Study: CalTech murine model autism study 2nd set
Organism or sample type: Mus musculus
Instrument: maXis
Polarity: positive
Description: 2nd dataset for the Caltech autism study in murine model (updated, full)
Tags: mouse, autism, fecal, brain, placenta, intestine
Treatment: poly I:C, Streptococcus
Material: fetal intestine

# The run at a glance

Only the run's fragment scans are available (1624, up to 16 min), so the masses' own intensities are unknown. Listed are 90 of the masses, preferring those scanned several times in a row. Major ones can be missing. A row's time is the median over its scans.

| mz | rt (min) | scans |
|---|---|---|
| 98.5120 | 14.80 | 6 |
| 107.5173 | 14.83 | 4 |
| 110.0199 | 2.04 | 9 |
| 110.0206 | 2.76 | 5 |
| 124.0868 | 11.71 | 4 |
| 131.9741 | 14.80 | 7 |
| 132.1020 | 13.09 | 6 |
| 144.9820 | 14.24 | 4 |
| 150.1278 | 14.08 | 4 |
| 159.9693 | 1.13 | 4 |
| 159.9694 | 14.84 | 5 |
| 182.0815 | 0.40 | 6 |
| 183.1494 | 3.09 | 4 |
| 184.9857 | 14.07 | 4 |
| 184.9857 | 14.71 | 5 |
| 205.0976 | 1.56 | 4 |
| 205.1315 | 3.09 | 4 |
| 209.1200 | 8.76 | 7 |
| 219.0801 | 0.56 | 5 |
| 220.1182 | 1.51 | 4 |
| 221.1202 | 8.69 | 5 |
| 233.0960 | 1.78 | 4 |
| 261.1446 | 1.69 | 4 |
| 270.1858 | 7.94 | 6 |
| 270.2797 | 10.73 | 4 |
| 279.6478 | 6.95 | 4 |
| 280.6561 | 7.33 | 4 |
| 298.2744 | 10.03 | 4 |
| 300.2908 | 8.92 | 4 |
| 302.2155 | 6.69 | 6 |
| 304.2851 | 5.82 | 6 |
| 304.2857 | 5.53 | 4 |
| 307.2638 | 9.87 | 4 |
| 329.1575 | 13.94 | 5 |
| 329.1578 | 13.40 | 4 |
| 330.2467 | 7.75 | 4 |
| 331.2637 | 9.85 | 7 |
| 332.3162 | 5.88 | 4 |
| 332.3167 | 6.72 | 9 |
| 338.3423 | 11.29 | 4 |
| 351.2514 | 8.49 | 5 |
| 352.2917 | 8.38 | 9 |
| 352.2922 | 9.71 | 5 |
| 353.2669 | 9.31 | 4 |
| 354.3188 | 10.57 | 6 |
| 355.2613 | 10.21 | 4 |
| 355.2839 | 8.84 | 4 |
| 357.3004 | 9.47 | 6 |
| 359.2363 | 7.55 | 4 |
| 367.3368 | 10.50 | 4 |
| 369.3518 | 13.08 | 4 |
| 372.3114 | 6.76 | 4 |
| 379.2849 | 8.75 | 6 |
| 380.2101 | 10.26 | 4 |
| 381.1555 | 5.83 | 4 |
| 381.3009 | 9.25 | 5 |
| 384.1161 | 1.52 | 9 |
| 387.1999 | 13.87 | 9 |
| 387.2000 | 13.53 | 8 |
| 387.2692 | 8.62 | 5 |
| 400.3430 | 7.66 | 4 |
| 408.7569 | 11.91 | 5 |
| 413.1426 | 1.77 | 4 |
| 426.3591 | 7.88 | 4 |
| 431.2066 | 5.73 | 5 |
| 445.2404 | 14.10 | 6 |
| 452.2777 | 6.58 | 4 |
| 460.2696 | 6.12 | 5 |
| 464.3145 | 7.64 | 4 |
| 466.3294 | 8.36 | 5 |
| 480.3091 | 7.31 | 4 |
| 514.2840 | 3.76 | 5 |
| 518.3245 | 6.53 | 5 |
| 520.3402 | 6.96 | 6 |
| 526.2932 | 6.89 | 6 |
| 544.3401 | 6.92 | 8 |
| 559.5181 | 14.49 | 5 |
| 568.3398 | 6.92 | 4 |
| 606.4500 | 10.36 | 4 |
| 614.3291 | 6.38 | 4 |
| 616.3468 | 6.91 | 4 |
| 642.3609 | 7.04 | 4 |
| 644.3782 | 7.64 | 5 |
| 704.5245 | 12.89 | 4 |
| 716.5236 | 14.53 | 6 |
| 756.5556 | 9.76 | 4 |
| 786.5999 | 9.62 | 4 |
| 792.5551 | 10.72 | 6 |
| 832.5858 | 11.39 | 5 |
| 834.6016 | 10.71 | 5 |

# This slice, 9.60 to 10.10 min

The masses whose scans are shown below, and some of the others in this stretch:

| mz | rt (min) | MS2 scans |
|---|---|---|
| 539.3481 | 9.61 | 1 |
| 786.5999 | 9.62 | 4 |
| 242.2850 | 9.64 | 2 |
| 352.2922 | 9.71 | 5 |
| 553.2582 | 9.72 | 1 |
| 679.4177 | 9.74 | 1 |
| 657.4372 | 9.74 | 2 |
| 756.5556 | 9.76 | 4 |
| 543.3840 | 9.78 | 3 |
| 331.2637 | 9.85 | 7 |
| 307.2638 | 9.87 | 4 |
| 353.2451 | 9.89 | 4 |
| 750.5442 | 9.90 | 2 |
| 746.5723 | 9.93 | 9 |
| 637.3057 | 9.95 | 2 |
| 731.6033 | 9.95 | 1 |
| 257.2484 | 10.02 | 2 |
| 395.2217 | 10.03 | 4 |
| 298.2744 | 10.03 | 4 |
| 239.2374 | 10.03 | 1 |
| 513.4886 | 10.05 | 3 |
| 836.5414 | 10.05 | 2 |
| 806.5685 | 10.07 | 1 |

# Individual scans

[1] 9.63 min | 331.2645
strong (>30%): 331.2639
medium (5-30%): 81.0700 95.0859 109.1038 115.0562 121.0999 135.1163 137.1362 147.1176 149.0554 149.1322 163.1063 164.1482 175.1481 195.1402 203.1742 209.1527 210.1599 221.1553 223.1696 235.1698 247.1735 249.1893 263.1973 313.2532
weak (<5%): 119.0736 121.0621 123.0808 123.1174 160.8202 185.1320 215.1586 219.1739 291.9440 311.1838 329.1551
Composition C22H35O2+; not identified further.

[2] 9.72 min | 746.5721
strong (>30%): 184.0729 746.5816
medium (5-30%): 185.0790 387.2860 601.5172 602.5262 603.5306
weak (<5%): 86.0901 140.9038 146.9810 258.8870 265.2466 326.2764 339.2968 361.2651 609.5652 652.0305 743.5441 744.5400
Peaks explained: 602.5262 C35H73NO4P+, 601.5172 C39H69O4+, 184.0729 C5H15NO4P+. C41H81NO8P+; most likely C41H80NO8P as [M+H]+. No structure assigned.

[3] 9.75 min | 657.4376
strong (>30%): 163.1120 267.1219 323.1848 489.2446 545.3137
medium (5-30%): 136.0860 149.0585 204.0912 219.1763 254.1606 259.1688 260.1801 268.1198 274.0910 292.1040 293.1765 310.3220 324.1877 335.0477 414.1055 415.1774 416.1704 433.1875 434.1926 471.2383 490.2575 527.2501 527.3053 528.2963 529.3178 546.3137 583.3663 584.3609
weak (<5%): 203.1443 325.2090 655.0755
Composition C39H61O8+; not identified further. This scan alone may not settle the call.

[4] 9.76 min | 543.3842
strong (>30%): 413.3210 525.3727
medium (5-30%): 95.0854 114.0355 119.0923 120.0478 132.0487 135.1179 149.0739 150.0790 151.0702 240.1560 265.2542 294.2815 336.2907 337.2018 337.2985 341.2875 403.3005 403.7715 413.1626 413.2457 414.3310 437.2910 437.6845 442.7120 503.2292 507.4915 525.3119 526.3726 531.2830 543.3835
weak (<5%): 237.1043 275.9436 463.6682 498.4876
Best ion formula, uncertain: C29H55N2O5S+. This scan alone may not settle the call.

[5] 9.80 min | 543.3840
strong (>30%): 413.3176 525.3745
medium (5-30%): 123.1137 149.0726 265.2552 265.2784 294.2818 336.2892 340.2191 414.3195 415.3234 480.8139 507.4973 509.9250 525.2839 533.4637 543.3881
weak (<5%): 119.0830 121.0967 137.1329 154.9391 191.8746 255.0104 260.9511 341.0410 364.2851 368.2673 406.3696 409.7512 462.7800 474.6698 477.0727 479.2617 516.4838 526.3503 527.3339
Best ion formula, uncertain: C29H55N2O5S+. This scan alone may not settle the call.

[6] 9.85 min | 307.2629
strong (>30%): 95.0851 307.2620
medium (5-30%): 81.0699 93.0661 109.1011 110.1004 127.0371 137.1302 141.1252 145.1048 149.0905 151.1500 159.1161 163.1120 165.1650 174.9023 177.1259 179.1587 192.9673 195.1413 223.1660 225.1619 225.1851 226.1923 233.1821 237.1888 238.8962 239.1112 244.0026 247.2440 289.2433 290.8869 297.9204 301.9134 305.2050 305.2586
Assigned ions: 225.1851 C14H25O2+, 163.1120 C11H15O+, 159.1161 C12H15+, 109.1011 C8H13+, 95.0851 C7H11+, 81.0699 C6H9+. Composition C20H35O2+; not identified further.

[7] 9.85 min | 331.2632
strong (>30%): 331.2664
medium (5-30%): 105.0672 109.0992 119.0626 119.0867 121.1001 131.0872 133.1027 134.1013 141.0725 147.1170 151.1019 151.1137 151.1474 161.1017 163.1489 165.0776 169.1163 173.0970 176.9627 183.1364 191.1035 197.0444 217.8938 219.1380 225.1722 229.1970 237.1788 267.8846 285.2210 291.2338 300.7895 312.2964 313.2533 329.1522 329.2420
Neutral losses: H2O to 313.2533, C2H6O to 285.2210. Low-mass fragments fit 151.1474 C11H19+, 147.1170 C11H15+.

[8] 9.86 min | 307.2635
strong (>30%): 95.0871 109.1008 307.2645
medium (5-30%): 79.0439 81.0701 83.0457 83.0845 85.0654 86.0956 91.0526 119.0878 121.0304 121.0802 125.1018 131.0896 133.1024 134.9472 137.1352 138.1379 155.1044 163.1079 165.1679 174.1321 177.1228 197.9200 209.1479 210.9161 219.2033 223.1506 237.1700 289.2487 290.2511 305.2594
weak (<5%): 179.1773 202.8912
Low-mass fragments fit 109.1008 C8H13+, 86.0956 C5H12N+, 85.0654 C5H9O+, 81.0701 C6H9+.

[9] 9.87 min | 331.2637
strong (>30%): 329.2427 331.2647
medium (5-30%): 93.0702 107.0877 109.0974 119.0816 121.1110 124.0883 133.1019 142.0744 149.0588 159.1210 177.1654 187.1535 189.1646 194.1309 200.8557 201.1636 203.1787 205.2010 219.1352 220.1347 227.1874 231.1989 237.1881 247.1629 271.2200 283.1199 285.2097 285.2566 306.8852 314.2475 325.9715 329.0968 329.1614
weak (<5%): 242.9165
Peaks explained: 203.1787 C15H23+, 201.1636 C15H21+, 149.0588 C9H9O2+. Best ion formula, uncertain: C22H35O2+.

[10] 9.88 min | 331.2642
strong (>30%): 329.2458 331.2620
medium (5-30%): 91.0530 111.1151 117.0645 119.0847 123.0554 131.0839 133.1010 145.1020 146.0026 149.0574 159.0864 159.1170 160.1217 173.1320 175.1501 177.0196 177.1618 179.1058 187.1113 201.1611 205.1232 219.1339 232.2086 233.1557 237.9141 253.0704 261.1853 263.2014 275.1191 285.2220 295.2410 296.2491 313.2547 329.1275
Fragment formulas: 285.2220 C20H29O+, 187.1113 C13H15O+, 159.1170 C12H15+, 133.1010 C10H13+. Composition C22H35O2+; not identified further.

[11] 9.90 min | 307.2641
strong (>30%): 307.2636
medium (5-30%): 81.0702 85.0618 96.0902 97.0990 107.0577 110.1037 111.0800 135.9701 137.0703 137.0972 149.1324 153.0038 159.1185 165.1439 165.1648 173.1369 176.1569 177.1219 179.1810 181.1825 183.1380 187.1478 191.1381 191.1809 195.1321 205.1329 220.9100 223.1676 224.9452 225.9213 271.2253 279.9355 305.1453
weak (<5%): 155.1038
Assigned product ions: 111.0800 C7H11O+, 81.0702 C6H9+. Best ion formula, uncertain: C20H35O2+.

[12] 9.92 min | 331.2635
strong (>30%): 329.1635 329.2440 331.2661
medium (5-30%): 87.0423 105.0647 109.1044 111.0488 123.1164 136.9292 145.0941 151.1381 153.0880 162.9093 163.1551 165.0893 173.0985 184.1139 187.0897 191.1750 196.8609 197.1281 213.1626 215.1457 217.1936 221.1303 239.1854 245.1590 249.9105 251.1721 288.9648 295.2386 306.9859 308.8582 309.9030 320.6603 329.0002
Low-mass fragments fit 123.1164 C9H15+.

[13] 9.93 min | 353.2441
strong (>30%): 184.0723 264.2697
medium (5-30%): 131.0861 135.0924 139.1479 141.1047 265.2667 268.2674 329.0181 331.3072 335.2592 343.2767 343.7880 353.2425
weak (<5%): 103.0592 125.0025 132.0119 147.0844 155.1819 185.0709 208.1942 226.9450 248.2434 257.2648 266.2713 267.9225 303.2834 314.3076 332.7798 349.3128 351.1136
Low-mass fragments fit 139.1479 C10H19+, 131.0861 C10H11+.

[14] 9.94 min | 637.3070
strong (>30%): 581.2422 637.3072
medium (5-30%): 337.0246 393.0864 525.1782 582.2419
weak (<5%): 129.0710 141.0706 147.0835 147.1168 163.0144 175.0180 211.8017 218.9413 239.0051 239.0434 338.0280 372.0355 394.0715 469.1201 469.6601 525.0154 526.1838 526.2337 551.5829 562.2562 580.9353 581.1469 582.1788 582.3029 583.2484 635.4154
Fragment formulas: 581.2422 C29H43O8P2+, 525.1782 C25H35O8P2+, 393.0864 C15H23O8P2+, 147.1168 C11H15+. Best ion formula, uncertain: C33H51O8P2+.
Chance of each structure for C33H50O8P2 [M+H]+:
  CC(C)(C)c1ccc(OP2(=O)OCC3(CO2)COP(=O)(Oc2ccc(C(C)(C)C)cc2C(C)(C)C)OC3)c(C(C)(C)C)c1 28%
  not listed 72%

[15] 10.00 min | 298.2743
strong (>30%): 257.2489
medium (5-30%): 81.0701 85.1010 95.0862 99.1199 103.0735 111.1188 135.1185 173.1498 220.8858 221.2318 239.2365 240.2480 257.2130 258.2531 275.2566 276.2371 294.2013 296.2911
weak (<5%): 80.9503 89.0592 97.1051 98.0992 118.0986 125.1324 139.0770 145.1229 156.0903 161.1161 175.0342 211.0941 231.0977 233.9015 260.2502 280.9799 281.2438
Assigned product ions: 239.2365 C16H31O+, 81.0701 C6H9+. Composition C18H36NO2+; not identified further.

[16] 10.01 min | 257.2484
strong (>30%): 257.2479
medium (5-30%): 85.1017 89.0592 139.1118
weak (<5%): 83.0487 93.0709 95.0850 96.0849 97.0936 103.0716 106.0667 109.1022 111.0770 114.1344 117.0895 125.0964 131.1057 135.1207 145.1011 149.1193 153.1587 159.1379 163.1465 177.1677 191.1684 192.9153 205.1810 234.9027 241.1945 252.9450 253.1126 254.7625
Fragments: 139.1118 C9H15O+, 95.0850 C7H11+, 85.1017 C6H13+. C16H33O2+; most likely C16H32O2 as [M+H]+. No structure assigned.
Chance of each structure for C16H32O2 [M+H]+:
  Methyl pentadecanoate, CCCCCCCCCCCCCCC(=O)OC 5%
  9,13-dimethyltetradecanoic acid, CC(C)CCCC(C)CCCCCCCC(=O)O 4%
  Palmitic acid, CCCCCCCCCCCCCCCC(=O)O 3%
  not listed 88%

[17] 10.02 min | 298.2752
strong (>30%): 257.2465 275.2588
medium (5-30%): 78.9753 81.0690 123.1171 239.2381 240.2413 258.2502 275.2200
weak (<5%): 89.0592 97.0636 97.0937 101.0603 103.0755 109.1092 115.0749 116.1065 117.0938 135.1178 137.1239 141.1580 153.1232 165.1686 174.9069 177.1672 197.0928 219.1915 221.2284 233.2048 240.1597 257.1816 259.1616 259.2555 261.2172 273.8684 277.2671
Composition C18H36NO2+; not identified further. This scan alone may not settle the call.

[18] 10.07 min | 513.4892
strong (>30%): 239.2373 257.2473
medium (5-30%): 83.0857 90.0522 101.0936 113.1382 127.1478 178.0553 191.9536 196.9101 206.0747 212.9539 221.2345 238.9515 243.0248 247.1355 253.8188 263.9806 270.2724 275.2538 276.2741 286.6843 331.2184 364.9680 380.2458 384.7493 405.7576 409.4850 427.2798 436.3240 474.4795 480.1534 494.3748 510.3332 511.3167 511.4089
Appears at about the same time as scan 16, and the two masses fit one molecule, C16H32O2, as [M+H]+ there and [2M+H]+ here. The ion is then C32H65O4+.

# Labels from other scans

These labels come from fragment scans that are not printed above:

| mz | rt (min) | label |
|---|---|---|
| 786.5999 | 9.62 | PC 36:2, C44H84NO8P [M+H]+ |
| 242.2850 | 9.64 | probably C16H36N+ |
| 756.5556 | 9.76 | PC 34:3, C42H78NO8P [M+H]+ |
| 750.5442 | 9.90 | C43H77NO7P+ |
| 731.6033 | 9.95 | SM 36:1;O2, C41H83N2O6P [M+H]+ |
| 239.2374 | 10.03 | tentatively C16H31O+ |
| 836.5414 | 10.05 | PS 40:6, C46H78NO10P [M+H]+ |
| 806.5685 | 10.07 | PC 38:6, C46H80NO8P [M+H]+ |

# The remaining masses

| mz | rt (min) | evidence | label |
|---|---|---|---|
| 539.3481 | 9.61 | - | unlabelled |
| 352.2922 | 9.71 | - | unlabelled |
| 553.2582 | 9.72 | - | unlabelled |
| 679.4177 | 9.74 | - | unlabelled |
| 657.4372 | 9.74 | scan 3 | probably C39H61O8+ |
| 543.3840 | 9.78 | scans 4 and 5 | tentatively C29H55N2O5S+ |
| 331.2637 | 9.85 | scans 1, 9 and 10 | probably C22H35O2+ |
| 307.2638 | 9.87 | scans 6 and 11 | probably C20H35O2+ |
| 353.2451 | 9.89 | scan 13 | unlabelled |
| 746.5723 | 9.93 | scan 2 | probably C41H80NO8P [M+H]+ |
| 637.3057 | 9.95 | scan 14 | tentatively C33H51O8P2+ |
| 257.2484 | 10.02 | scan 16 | probably C16H32O2 [M+H]+ |
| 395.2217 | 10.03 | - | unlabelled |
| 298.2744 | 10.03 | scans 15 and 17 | probably C18H36NO2+ |
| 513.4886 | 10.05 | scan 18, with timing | probably [2M+H]+ of the molecule that gives 257.2484 (C16H32O2) |

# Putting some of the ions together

- At 10.02 min, 2 masses probably come from one molecule, C16H32O2: 257.2484 [M+H]+ and 513.4886 [2M+H]+.